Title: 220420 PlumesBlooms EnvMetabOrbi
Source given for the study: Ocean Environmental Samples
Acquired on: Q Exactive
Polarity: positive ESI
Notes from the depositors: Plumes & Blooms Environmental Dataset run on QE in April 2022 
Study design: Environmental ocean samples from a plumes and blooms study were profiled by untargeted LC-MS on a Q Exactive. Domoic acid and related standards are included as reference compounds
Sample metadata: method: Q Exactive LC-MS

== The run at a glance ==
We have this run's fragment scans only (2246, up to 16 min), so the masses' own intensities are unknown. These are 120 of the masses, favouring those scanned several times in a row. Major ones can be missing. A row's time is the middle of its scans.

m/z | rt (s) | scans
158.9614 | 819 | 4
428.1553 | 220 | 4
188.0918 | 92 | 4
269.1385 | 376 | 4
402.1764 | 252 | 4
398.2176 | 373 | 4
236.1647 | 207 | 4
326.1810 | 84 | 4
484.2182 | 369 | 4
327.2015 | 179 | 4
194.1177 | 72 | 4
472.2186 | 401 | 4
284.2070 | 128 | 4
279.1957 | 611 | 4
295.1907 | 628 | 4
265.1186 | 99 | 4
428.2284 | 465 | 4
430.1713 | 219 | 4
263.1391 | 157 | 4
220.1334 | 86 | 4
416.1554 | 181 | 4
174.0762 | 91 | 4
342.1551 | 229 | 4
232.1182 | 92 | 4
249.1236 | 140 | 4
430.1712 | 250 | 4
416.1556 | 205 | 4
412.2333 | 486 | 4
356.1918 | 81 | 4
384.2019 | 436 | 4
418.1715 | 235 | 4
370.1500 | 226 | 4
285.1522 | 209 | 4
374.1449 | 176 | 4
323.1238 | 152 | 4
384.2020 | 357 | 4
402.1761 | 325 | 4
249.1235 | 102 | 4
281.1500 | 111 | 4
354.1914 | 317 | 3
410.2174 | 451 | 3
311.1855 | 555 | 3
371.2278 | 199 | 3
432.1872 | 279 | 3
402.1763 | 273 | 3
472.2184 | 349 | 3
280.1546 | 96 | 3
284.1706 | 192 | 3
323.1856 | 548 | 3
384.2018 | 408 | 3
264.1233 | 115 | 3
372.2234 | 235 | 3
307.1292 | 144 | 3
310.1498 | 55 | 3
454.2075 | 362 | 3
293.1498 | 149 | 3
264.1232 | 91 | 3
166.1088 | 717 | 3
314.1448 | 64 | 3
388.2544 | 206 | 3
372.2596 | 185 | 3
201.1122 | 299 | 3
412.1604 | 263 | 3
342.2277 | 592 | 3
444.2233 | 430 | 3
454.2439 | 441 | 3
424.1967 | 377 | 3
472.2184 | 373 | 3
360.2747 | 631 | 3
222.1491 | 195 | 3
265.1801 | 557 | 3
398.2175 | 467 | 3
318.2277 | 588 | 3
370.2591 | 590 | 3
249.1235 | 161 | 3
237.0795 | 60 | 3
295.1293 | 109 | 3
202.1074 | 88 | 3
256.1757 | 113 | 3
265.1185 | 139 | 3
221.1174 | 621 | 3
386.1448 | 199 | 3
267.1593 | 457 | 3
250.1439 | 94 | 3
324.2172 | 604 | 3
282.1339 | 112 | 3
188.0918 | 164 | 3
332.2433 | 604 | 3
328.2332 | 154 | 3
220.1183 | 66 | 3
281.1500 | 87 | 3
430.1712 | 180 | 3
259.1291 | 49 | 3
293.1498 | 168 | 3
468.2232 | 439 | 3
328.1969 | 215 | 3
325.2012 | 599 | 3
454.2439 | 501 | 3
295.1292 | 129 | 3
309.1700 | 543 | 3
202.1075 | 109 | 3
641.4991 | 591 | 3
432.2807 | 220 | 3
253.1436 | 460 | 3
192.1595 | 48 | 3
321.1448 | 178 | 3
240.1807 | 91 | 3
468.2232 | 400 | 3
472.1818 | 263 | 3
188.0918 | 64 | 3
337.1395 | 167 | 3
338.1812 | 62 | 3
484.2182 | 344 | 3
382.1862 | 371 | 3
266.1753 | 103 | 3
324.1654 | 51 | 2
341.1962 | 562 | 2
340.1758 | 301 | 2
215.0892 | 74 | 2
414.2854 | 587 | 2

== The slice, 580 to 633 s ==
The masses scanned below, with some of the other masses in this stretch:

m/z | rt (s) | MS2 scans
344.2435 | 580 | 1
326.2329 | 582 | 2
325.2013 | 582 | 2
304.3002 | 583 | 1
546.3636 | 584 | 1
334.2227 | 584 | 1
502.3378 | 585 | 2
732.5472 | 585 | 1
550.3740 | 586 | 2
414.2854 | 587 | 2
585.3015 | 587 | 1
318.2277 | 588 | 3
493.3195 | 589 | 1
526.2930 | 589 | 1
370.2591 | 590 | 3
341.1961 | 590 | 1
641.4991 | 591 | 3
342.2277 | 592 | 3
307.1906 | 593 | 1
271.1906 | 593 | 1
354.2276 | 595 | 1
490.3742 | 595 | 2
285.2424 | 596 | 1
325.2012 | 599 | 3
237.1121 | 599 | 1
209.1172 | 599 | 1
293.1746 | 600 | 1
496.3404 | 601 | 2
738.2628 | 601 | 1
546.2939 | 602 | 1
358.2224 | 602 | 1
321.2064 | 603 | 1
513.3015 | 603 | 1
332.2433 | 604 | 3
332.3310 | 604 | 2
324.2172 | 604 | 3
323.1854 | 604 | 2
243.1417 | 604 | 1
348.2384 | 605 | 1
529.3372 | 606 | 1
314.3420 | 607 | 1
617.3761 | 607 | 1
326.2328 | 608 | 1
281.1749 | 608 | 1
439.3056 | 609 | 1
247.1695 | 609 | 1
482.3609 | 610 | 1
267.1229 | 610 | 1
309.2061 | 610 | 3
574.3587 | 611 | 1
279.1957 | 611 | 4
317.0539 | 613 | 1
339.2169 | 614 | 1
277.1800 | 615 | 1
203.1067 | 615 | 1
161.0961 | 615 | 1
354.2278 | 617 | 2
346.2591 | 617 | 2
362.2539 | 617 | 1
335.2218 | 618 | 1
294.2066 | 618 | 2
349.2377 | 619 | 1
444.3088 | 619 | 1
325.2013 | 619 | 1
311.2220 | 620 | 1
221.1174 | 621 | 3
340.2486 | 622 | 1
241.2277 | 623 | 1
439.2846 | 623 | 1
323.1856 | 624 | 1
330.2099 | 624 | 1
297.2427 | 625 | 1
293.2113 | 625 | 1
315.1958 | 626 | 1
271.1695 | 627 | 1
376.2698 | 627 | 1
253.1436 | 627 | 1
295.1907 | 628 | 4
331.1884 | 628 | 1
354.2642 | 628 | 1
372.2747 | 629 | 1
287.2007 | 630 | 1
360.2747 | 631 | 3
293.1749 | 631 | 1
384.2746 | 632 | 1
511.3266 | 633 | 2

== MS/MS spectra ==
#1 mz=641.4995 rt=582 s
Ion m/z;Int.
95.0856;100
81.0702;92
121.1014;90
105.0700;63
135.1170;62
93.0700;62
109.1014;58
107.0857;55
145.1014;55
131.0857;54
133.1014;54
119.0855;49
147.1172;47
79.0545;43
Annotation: Likely formula C37H68O8 ([M+H]+, ion C37H69O8+). Estimated probability 0.88.
Peaks: 79.0545 = C6H7+ | 81.0702 = C6H9+ | 93.0700 = C7H9+ | 95.0856 = C7H11+ | 105.0700 = C8H9+ | 107.0857 = C8H11+ | 109.1014 = C8H13+ | 119.0855 = C9H11+ | 121.1014 = C9H13+ | 131.0857 = C10H11+ | 133.1014 = C10H13+ | 135.1170 = C10H15+ | 145.1014 = C11H13+ | 147.1172 = C11H15+

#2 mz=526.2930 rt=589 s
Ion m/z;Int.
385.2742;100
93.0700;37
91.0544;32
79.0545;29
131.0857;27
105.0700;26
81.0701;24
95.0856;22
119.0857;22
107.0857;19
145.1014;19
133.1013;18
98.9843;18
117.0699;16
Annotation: [M+H]+ of LPE 22:6, C27H44NO7P (rule-based lipid annotation).
Peaks: 79.0545 = C6H7+ | 81.0701 = C6H9+ | 91.0544 = C7H7+ | 93.0700 = C7H9+ | 95.0856 = C7H11+ | 98.9843 = H4O4P+ | 105.0700 = C8H9+ | 107.0857 = C8H11+ | 117.0699 = C9H9+ | 119.0857 = C9H11+ | 131.0857 = C10H11+ | 133.1013 = C10H13+ | 145.1014 = C11H13+ | 385.2742 = C25H37O3+

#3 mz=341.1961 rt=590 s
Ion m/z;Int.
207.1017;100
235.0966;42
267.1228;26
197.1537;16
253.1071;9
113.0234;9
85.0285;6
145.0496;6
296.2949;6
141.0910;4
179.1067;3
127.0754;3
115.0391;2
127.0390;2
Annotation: Likely formula C18H28O6 ([M+H]+, ion C18H29O6+). Estimated probability 0.90.
Peaks: 85.0285 = C4H5O2+ | 113.0234 = C5H5O3+ | 141.0910 = C8H13O2+ | 145.0496 = C6H9O4+ | 197.1537 = C12H21O2+ | 207.1017 = C12H15O3+ | 253.1071 = C13H17O5+ | 267.1228 = C14H19O5+

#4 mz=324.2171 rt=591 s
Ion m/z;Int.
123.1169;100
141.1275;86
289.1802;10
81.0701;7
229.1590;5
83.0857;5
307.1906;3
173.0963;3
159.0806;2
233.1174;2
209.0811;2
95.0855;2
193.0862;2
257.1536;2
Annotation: Composition C18H30NO4+; not identified further. Estimated probability 1.00. Class: Benzene and substituted derivatives.
Peaks: 81.0701 = C6H9+ | 83.0857 = C6H11+ | 123.1169 = C9H15+ | 141.1275 = C9H17O+ | 229.1590 = C16H21O+ | 289.1802 = C18H25O3+

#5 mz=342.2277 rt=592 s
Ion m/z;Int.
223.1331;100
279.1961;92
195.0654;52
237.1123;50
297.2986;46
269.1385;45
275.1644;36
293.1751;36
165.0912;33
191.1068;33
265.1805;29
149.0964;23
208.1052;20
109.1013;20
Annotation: Likely formula C18H28O5 ([M+NH4]+, ion C18H32NO5+). Estimated probability 0.89.
Peaks: 109.1013 = C8H13+ | 149.0964 = C10H13O+ | 165.0912 = C10H13O2+ | 223.1331 = C13H19O3+ | 265.1805 = C16H25O3+ | 269.1385 = C14H21O5+ | 275.1644 = C17H23O3+ | 279.1961 = C17H27O3+ | 293.1751 = C17H25O4+

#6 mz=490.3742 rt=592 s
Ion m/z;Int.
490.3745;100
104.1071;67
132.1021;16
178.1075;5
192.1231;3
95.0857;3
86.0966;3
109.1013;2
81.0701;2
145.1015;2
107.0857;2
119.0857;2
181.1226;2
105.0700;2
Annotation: Tentatively LDGCC 16:0, CCCCCCCCCCCCCCCC(=O)OCC(O)COC(OCC[N+](C)(C)C)C(=O)[O-] or a related isomer (C26H51NO7, [M+H]+). Estimated probability 0.68.
Peaks: 95.0857 = C7H11+ | 104.1071 = C5H14NO+ | 132.1021 = C6H14NO2+ | 178.1075 = C7H16NO4+ | 192.1231 = C8H18NO4+ | 490.3745 = C26H52NO7+ precursor

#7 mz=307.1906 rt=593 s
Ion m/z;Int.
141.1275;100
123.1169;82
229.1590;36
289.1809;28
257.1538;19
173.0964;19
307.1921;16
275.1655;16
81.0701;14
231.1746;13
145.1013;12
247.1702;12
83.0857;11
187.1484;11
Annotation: Comes out with scan 5, and together they fit one molecule, C18H28O5, as [M+NH4]+ there and [M+H-H2O]+ here. That would make the ion C18H27O4+.
Peaks: 81.0701 = C6H9+ | 83.0857 = C6H11+ | 123.1169 = C9H15+ | 141.1275 = C9H17O+ | 145.1013 = C11H13+ | 173.0964 = C12H13O+ | 187.1484 = C14H19+ | 229.1590 = C16H21O+ | 231.1746 = C16H23O+ | 247.1702 = C16H23O2+ | 257.1538 = C17H21O2+ | 289.1809 = C18H25O3+ | 307.1921 = C18H27O4+ precursor

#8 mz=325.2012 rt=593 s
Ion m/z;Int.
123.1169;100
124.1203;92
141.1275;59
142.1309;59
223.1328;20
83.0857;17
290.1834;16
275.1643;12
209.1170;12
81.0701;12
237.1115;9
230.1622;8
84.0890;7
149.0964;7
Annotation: Likely formula C18H28O5 ([M+H]+, ion C18H29O5+). Estimated probability 0.83.
Peaks: 81.0701 = C6H9+ | 83.0857 = C6H11+ | 123.1169 = C9H15+ | 141.1275 = C9H17O+ | 149.0964 = C10H13O+ | 209.1170 = C12H17O3+ | 223.1328 = C13H19O3+ | 237.1115 = C13H17O4+ | 275.1643 = C17H23O3+

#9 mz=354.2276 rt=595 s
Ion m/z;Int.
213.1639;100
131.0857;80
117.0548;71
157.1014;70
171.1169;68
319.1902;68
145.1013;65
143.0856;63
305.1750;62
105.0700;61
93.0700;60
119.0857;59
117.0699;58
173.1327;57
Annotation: Composition C19H32NO5+; not identified further. Estimated probability 0.98.
Peaks: 93.0700 = C7H9+ | 105.0700 = C8H9+ | 117.0548 = C5H9O3+ | 117.0699 = C9H9+ | 119.0857 = C9H11+ | 131.0857 = C10H11+ | 143.0856 = C11H11+ | 145.1013 = C11H13+ | 157.1014 = C12H13+ | 171.1169 = C13H15+ | 173.1327 = C13H17+ | 213.1639 = C16H21+ | 305.1750 = C18H25O4+ | 319.1902 = C19H27O4+

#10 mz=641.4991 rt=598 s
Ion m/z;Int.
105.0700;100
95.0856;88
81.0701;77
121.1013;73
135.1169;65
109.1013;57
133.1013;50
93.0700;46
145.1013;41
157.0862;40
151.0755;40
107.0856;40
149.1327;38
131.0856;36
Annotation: Likely formula C37H68O8 ([M+H]+, ion C37H69O8+). Estimated probability 0.89.
Peaks: 81.0701 = C6H9+ | 93.0700 = C7H9+ | 95.0856 = C7H11+ | 105.0700 = C8H9+ | 107.0856 = C8H11+ | 109.1013 = C8H13+ | 121.1013 = C9H13+ | 131.0856 = C10H11+ | 133.1013 = C10H13+ | 135.1169 = C10H15+ | 145.1013 = C11H13+ | 149.1327 = C11H17+ | 151.0755 = C9H11O2+ | 157.0862 = C8H13O3+

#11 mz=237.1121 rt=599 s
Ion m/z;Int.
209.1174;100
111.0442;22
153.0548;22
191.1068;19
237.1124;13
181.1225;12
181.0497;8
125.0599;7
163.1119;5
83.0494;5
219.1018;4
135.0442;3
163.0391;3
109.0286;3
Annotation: Composition C13H17O4+; not identified further. Estimated probability 0.99.
Peaks: 83.0494 = C5H7O+ | 111.0442 = C6H7O2+ | 125.0599 = C7H9O2+ | 153.0548 = C8H9O3+ | 163.1119 = C11H15O+ | 181.0497 = C9H9O4+ | 181.1225 = C11H17O2+ | 191.1068 = C12H15O2+ | 209.1174 = C12H17O3+ | 237.1124 = C13H17O4+ precursor

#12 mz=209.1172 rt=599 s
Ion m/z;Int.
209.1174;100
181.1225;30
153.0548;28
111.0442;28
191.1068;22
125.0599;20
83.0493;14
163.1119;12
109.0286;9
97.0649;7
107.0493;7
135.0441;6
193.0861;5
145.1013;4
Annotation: Composition C12H17O3+; not identified further. Estimated probability 0.99.
Peaks: 83.0493 = C5H7O+ | 97.0649 = C6H9O+ | 107.0493 = C7H7O+ | 109.0286 = C6H5O2+ | 111.0442 = C6H7O2+ | 125.0599 = C7H9O2+ | 135.0441 = C8H7O2+ | 145.1013 = C11H13+ | 153.0548 = C8H9O3+ | 163.1119 = C11H15O+ | 181.1225 = C11H17O2+ | 191.1068 = C12H15O2+ | 193.0861 = C11H13O3+ | 209.1174 = C12H17O3+ precursor

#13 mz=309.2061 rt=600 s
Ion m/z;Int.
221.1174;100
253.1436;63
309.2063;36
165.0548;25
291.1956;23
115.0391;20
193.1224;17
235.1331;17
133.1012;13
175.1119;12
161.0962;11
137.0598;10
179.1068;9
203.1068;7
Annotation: Composition C18H29O4+; not identified further. Estimated probability 0.99.
Peaks: 115.0391 = C5H7O3+ | 133.1012 = C10H13+ | 137.0598 = C8H9O2+ | 161.0962 = C11H13O+ | 165.0548 = C9H9O3+ | 175.1119 = C12H15O+ | 179.1068 = C11H15O2+ | 193.1224 = C12H17O2+ | 221.1174 = C13H17O3+ | 235.1331 = C14H19O3+ | 253.1436 = C14H21O4+ | 291.1956 = C18H27O3+ | 309.2063 = C18H29O4+ precursor

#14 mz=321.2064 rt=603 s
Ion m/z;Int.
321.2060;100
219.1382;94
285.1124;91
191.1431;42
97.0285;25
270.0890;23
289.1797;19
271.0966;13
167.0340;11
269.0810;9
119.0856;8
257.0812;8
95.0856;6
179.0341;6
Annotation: Composition C19H29O4+; not identified further. Estimated probability 0.99.
Peaks: 95.0856 = C7H11+ | 97.0285 = C5H5O2+ | 119.0856 = C9H11+ | 167.0340 = C8H7O4+ | 179.0341 = C9H7O4+ | 191.1431 = C13H19O+ | 219.1382 = C14H19O2+ | 289.1797 = C18H25O3+ | 321.2060 = C19H29O4+ precursor

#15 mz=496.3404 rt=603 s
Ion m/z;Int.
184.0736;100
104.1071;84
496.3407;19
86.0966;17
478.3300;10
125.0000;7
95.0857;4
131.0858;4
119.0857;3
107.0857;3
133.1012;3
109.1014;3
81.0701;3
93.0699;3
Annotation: Level 3: LPC 16:0 | C24H50NO7P | [M+H]+.
Peaks: 86.0966 = C5H12N+ | 95.0857 = C7H11+ | 104.1071 = C5H14NO+ | 125.0000 = C2H6O4P+ | 131.0858 = C10H11+ | 184.0736 = C5H15NO4P+ | 478.3300 = C24H49NO6P+ | 496.3407 = C24H51NO7P+ precursor

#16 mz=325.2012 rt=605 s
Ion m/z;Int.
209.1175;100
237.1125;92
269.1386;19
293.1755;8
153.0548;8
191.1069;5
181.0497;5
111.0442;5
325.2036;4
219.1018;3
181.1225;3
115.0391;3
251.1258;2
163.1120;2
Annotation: Ion formula probably C18H29O5+. Estimated probability 0.84.
Peaks: 111.0442 = C6H7O2+ | 153.0548 = C8H9O3+ | 181.0497 = C9H9O4+ | 191.1069 = C12H15O2+ | 209.1175 = C12H17O3+ | 237.1125 = C13H17O4+ | 269.1386 = C14H21O5+ | 293.1755 = C17H25O4+ | 325.2036 = C18H29O5+ precursor

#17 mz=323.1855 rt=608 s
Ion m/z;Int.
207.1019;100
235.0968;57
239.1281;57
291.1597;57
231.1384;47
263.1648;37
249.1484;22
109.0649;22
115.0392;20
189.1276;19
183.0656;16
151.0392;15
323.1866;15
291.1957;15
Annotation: Likely formula C18H26O5 ([M+H]+, ion C18H27O5+). Estimated probability 0.87.
Peaks: 109.0649 = C7H9O+ | 115.0392 = C5H7O3+ | 151.0392 = C8H7O3+ | 183.0656 = C9H11O4+ | 189.1276 = C13H17O+ | 207.1019 = C12H15O3+ | 231.1384 = C15H19O2+ | 235.0968 = C13H15O4+ | 239.1281 = C13H19O4+ | 249.1484 = C15H21O3+ | 263.1648 = C16H23O3+ | 291.1597 = C17H23O4+ | 323.1866 = C18H27O5+ precursor

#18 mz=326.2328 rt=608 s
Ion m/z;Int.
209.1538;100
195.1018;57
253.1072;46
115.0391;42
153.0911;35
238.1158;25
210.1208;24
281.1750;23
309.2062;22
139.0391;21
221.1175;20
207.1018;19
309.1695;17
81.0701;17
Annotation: Composition C18H32NO4+; not identified further. Estimated probability 0.99.
Peaks: 81.0701 = C6H9+ | 115.0391 = C5H7O3+ | 139.0391 = C7H7O3+ | 153.0911 = C9H13O2+ | 195.1018 = C11H15O3+ | 209.1538 = C13H21O2+ | 281.1750 = C16H25O4+ | 309.2062 = C18H29O4+

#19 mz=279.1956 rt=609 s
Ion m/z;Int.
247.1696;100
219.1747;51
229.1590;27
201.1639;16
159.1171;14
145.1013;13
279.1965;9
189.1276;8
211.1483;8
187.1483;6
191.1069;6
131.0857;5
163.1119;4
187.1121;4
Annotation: Composition C17H27O3+; not identified further. Estimated probability 1.00.
Peaks: 131.0857 = C10H11+ | 145.1013 = C11H13+ | 159.1171 = C12H15+ | 163.1119 = C11H15O+ | 187.1483 = C14H19+ | 189.1276 = C13H17O+ | 191.1069 = C12H15O2+ | 201.1639 = C15H21+ | 211.1483 = C16H19+ | 219.1747 = C15H23O+ | 229.1590 = C16H21O+ | 247.1696 = C16H23O2+ | 279.1965 = C17H27O3+ precursor

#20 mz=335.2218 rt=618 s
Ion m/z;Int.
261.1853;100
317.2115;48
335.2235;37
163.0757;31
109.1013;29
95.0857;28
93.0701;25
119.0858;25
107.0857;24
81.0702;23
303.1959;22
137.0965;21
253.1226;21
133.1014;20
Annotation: Likely formula C20H30O4 ([M+H]+, ion C20H31O4+). Estimated probability 0.83.
Peaks: 81.0702 = C6H9+ | 93.0701 = C7H9+ | 95.0857 = C7H11+ | 107.0857 = C8H11+ | 109.1013 = C8H13+ | 119.0858 = C9H11+ | 133.1014 = C10H13+ | 137.0965 = C9H13O+ | 163.0757 = C10H11O2+ | 261.1853 = C17H25O2+ | 303.1959 = C19H27O3+ | 317.2115 = C20H29O3+ | 335.2235 = C20H31O4+ precursor

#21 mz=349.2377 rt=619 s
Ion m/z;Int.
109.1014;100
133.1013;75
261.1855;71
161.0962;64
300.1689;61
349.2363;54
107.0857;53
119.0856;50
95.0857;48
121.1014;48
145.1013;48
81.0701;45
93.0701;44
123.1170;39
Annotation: Composition C21H33O4+; not identified further. Estimated probability 1.00.
Peaks: 81.0701 = C6H9+ | 93.0701 = C7H9+ | 95.0857 = C7H11+ | 107.0857 = C8H11+ | 109.1014 = C8H13+ | 119.0856 = C9H11+ | 121.1014 = C9H13+ | 123.1170 = C9H15+ | 133.1013 = C10H13+ | 145.1013 = C11H13+ | 161.0962 = C11H13O+ | 261.1855 = C17H25O2+ | 349.2363 = C21H33O4+ precursor

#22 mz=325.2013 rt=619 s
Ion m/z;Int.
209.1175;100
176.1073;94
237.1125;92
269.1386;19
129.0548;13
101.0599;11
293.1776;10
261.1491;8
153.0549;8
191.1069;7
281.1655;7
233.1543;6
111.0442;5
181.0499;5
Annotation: Ion formula probably C18H29O5+. Estimated probability 0.56.
Peaks: 101.0599 = C5H9O2+ | 111.0442 = C6H7O2+ | 129.0548 = C6H9O3+ | 153.0549 = C8H9O3+ | 181.0499 = C9H9O4+ | 191.1069 = C12H15O2+ | 209.1175 = C12H17O3+ | 233.1543 = C15H21O2+ | 237.1125 = C13H17O4+ | 261.1491 = C16H21O3+ | 269.1386 = C14H21O5+

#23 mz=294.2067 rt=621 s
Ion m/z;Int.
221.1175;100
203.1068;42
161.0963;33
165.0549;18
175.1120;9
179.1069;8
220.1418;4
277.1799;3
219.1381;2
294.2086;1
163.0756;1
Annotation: Composition C17H28NO3+; not identified further. Estimated probability 1.00.
Peaks: 161.0963 = C11H13O+ | 165.0549 = C9H9O3+ | 175.1120 = C12H15O+ | 179.1069 = C11H15O2+ | 221.1175 = C13H17O3+ | 294.2086 = C17H28NO3+ precursor

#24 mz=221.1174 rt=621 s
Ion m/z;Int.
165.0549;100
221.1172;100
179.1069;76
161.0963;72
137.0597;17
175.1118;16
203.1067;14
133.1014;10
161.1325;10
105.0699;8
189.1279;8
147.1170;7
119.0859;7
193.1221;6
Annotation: Composition C13H17O3+; not identified further. Estimated probability 1.00.
Peaks: 105.0699 = C8H9+ | 119.0859 = C9H11+ | 133.1014 = C10H13+ | 137.0597 = C8H9O2+ | 147.1170 = C11H15+ | 161.0963 = C11H13O+ | 165.0549 = C9H9O3+ | 175.1118 = C12H15O+ | 179.1069 = C11H15O2+ | 193.1221 = C12H17O2+ | 203.1067 = C13H15O2+ | 221.1172 = C13H17O3+ precursor

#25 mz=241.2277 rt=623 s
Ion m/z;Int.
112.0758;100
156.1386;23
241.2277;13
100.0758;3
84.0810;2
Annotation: Composition C14H29N2O+; not identified further. Estimated probability 0.99.
Ranked candidates for C14H28N2O [M+H]+: N,N-dibutylpiperidine-1-carboxamide, CCCCN(CCCC)C(=O)N1CCCCC1, p=0.30 | something else, p=0.70
Peaks: 112.0758 = C6H10NO+ | 156.1386 = C9H18NO+ | 241.2277 = C14H29N2O+ precursor

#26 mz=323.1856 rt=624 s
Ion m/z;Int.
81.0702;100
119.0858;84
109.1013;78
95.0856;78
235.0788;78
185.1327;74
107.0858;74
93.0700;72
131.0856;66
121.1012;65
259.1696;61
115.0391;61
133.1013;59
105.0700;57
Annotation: Likely formula C18H26O5 ([M+H]+, ion C18H27O5+). Estimated probability 0.83.
Peaks: 81.0702 = C6H9+ | 93.0700 = C7H9+ | 95.0856 = C7H11+ | 105.0700 = C8H9+ | 107.0858 = C8H11+ | 109.1013 = C8H13+ | 115.0391 = C5H7O3+ | 119.0858 = C9H11+ | 121.1012 = C9H13+ | 131.0856 = C10H11+ | 133.1013 = C10H13+ | 185.1327 = C14H17+ | 259.1696 = C17H23O2+

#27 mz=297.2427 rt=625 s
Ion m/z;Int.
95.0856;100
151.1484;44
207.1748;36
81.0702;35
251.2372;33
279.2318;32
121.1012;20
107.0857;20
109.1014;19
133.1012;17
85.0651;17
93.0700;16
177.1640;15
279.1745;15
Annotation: Composition C18H33O3+; not identified further. Estimated probability 1.00.
Peaks: 81.0702 = C6H9+ | 85.0651 = C5H9O+ | 93.0700 = C7H9+ | 95.0856 = C7H11+ | 107.0857 = C8H11+ | 109.1014 = C8H13+ | 121.1012 = C9H13+ | 133.1012 = C10H13+ | 151.1484 = C11H19+ | 177.1640 = C13H21+ | 207.1748 = C14H23O+ | 251.2372 = C17H31O+ | 279.2318 = C18H31O2+

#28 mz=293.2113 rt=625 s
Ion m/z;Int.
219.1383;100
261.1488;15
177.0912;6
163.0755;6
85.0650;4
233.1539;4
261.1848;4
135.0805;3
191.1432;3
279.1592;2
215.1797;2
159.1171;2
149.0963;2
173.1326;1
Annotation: Composition C18H29O3+; not identified further. Estimated probability 1.00.
Peaks: 85.0650 = C5H9O+ | 163.0755 = C10H11O2+ | 177.0912 = C11H13O2+ | 219.1383 = C14H19O2+ | 233.1539 = C15H21O2+

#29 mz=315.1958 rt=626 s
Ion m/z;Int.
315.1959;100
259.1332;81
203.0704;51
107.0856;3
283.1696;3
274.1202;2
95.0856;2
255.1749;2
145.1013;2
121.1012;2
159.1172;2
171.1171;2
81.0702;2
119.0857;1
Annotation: Composition C20H27O3+; not identified further. Estimated probability 1.00.
Peaks: 203.0704 = C12H11O3+ | 259.1332 = C16H19O3+ | 315.1959 = C20H27O3+ precursor

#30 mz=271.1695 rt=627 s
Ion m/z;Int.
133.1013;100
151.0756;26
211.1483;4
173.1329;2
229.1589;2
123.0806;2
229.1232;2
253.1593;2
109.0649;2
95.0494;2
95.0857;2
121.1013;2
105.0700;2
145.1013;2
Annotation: Composition C18H23O2+; not identified further. Estimated probability 1.00.
Peaks: 133.1013 = C10H13+ | 151.0756 = C9H11O2+

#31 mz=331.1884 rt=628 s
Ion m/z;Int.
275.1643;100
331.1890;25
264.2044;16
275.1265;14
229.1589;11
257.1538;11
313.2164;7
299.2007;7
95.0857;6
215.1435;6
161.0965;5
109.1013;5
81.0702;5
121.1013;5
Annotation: Composition C18H28NaO4+; not identified further. This ion alone may not settle the call. Estimated probability 0.98.
Peaks: 81.0702 = C6H9+ | 95.0857 = C7H11+ | 109.1013 = C8H13+ | 121.1013 = C9H13+ | 161.0965 = C11H13O+ | 215.1435 = C15H19O+ | 229.1589 = C16H21O+ | 257.1538 = C17H21O2+ | 275.1265 = C14H20NaO4+ | 275.1643 = C17H23O3+ | 331.1890 = C18H28NaO4+ precursor

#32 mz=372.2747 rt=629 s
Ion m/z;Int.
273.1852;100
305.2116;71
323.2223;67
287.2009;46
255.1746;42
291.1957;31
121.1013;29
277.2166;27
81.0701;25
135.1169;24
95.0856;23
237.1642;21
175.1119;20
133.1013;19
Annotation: Likely formula C20H34O5 ([M+NH4]+, ion C20H38NO5+). Estimated probability 0.99.
Peaks: 81.0701 = C6H9+ | 95.0856 = C7H11+ | 121.1013 = C9H13+ | 133.1013 = C10H13+ | 135.1169 = C10H15+ | 175.1119 = C12H15O+ | 255.1746 = C18H23O+ | 273.1852 = C18H25O2+ | 277.2166 = C18H29O2+ | 287.2009 = C19H27O2+ | 291.1957 = C18H27O3+ | 305.2116 = C19H29O3+ | 323.2223 = C19H31O4+

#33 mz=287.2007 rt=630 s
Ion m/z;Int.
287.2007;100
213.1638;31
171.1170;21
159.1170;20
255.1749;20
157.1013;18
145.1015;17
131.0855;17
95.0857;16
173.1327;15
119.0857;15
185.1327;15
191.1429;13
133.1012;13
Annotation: Composition C19H27O2+; not identified further. Estimated probability 1.00.
Peaks: 95.0857 = C7H11+ | 119.0857 = C9H11+ | 131.0855 = C10H11+ | 133.1012 = C10H13+ | 145.1015 = C11H13+ | 157.1013 = C12H13+ | 159.1170 = C12H15+ | 171.1170 = C13H15+ | 173.1327 = C13H17+ | 185.1327 = C14H17+ | 191.1429 = C13H19O+ | 213.1638 = C16H21+ | 255.1749 = C18H23O+ | 287.2007 = C19H27O2+ precursor

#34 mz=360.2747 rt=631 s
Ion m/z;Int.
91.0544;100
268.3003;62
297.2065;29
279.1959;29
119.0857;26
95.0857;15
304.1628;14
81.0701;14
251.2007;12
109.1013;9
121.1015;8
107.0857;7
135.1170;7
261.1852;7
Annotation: Composition C19H38NO5+; not identified further. Estimated probability 0.99.
Peaks: 81.0701 = C6H9+ | 91.0544 = C7H7+ | 95.0857 = C7H11+ | 107.0857 = C8H11+ | 109.1013 = C8H13+ | 119.0857 = C9H11+ | 121.1015 = C9H13+ | 135.1170 = C10H15+ | 251.2007 = C16H27O2+ | 261.1852 = C17H25O2+ | 279.1959 = C17H27O3+ | 297.2065 = C17H29O4+

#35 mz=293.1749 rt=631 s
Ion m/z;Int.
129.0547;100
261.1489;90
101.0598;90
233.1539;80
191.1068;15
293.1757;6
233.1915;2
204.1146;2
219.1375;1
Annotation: Composition C17H25O4+; not identified further. Estimated probability 1.00.
Peaks: 101.0598 = C5H9O2+ | 129.0547 = C6H9O3+ | 191.1068 = C12H15O2+ | 233.1539 = C15H21O2+ | 261.1489 = C16H21O3+ | 293.1757 = C17H25O4+ precursor

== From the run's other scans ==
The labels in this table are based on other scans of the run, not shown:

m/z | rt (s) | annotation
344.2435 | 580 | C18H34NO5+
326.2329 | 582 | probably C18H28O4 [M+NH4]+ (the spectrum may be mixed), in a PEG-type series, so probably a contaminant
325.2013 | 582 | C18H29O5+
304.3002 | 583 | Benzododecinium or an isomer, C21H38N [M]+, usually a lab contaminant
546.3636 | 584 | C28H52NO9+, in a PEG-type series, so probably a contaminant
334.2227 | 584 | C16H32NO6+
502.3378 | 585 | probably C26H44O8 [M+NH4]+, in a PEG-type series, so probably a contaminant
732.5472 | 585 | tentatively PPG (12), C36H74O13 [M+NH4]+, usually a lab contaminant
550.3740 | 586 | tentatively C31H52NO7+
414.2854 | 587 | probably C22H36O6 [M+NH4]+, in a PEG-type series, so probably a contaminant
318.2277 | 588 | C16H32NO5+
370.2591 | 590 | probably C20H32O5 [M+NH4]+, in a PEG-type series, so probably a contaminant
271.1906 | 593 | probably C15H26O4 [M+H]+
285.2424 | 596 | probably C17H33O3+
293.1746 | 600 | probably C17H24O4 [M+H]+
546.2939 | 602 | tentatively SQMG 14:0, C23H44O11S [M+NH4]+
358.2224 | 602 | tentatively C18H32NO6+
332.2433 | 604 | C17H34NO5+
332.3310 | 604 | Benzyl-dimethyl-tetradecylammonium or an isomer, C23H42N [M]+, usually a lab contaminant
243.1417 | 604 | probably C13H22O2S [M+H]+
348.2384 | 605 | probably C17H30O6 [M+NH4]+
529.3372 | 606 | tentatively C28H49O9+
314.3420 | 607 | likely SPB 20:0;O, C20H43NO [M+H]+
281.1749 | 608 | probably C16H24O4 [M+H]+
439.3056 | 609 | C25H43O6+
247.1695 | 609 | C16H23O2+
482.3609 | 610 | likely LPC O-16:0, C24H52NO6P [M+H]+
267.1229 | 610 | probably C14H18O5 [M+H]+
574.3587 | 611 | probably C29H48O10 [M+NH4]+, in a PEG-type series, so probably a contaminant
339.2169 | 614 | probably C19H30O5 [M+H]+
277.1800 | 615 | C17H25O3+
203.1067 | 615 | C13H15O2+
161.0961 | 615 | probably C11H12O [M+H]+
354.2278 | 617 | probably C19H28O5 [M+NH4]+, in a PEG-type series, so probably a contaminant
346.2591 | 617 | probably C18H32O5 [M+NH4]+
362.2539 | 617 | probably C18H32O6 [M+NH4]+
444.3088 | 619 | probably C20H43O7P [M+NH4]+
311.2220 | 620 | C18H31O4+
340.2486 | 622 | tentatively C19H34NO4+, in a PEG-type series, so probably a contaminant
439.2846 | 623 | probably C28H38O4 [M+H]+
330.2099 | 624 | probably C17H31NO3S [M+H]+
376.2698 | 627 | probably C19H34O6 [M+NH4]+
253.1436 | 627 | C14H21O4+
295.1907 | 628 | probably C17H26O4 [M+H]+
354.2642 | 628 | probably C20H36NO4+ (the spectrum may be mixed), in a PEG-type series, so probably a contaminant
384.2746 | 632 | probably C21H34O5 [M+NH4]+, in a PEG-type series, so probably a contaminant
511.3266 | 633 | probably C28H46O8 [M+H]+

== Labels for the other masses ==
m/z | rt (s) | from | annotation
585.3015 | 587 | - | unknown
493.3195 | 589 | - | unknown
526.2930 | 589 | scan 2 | LPE 22:6, C27H44NO7P [M+H]+
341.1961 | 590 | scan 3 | probably C18H28O6 [M+H]+
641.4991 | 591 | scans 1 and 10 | probably C37H68O8 [M+H]+
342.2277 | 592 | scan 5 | probably C18H28O5 [M+NH4]+
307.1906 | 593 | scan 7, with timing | probably [M+H-H2O]+ of the molecule that gives 342.2277 (C18H28O5)
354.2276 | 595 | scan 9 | C19H32NO5+, in a PEG-type series, so probably a contaminant
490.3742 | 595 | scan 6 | tentatively LDGCC 16:0 or an isomer, C26H51NO7 [M+H]+
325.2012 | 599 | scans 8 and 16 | probably C18H28O5 [M+H]+
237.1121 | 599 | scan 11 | C13H17O4+
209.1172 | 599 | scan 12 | C12H17O3+
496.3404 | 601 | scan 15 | LPC 16:0, C24H50NO7P [M+H]+
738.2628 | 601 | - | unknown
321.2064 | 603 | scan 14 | C19H29O4+
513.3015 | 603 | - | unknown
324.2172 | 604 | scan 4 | C18H30NO4+
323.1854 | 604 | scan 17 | probably C18H26O5 [M+H]+
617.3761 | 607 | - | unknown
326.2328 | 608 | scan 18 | C18H32NO4+, in a PEG-type series, so probably a contaminant
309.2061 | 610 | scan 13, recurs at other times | C18H29O4+ (perhaps background, or a peak's tail)
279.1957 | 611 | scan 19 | C17H27O3+
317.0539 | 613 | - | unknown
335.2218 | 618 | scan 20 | probably C20H30O4 [M+H]+
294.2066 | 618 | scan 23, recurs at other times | C17H28NO3+ (perhaps background, or a peak's tail)
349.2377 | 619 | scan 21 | C21H33O4+
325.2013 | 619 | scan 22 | tentatively C18H29O5+
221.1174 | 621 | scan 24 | C13H17O3+
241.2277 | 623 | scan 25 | C14H29N2O+
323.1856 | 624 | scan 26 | probably C18H26O5 [M+H]+
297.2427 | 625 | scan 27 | C18H33O3+
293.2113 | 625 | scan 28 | C18H29O3+
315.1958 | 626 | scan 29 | C20H27O3+
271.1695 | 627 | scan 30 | C18H23O2+
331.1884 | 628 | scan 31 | probably C18H28NaO4+
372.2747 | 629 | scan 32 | probably C20H34O5 [M+NH4]+
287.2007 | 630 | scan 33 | C19H27O2+
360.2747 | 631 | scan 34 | C19H38NO5+
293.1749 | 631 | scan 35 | C17H25O4+

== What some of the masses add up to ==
- At 592 s, 2 masses probably come from one molecule, C18H28O5: 342.2277 [M+NH4]+ and 307.1906 [M+H-H2O]+.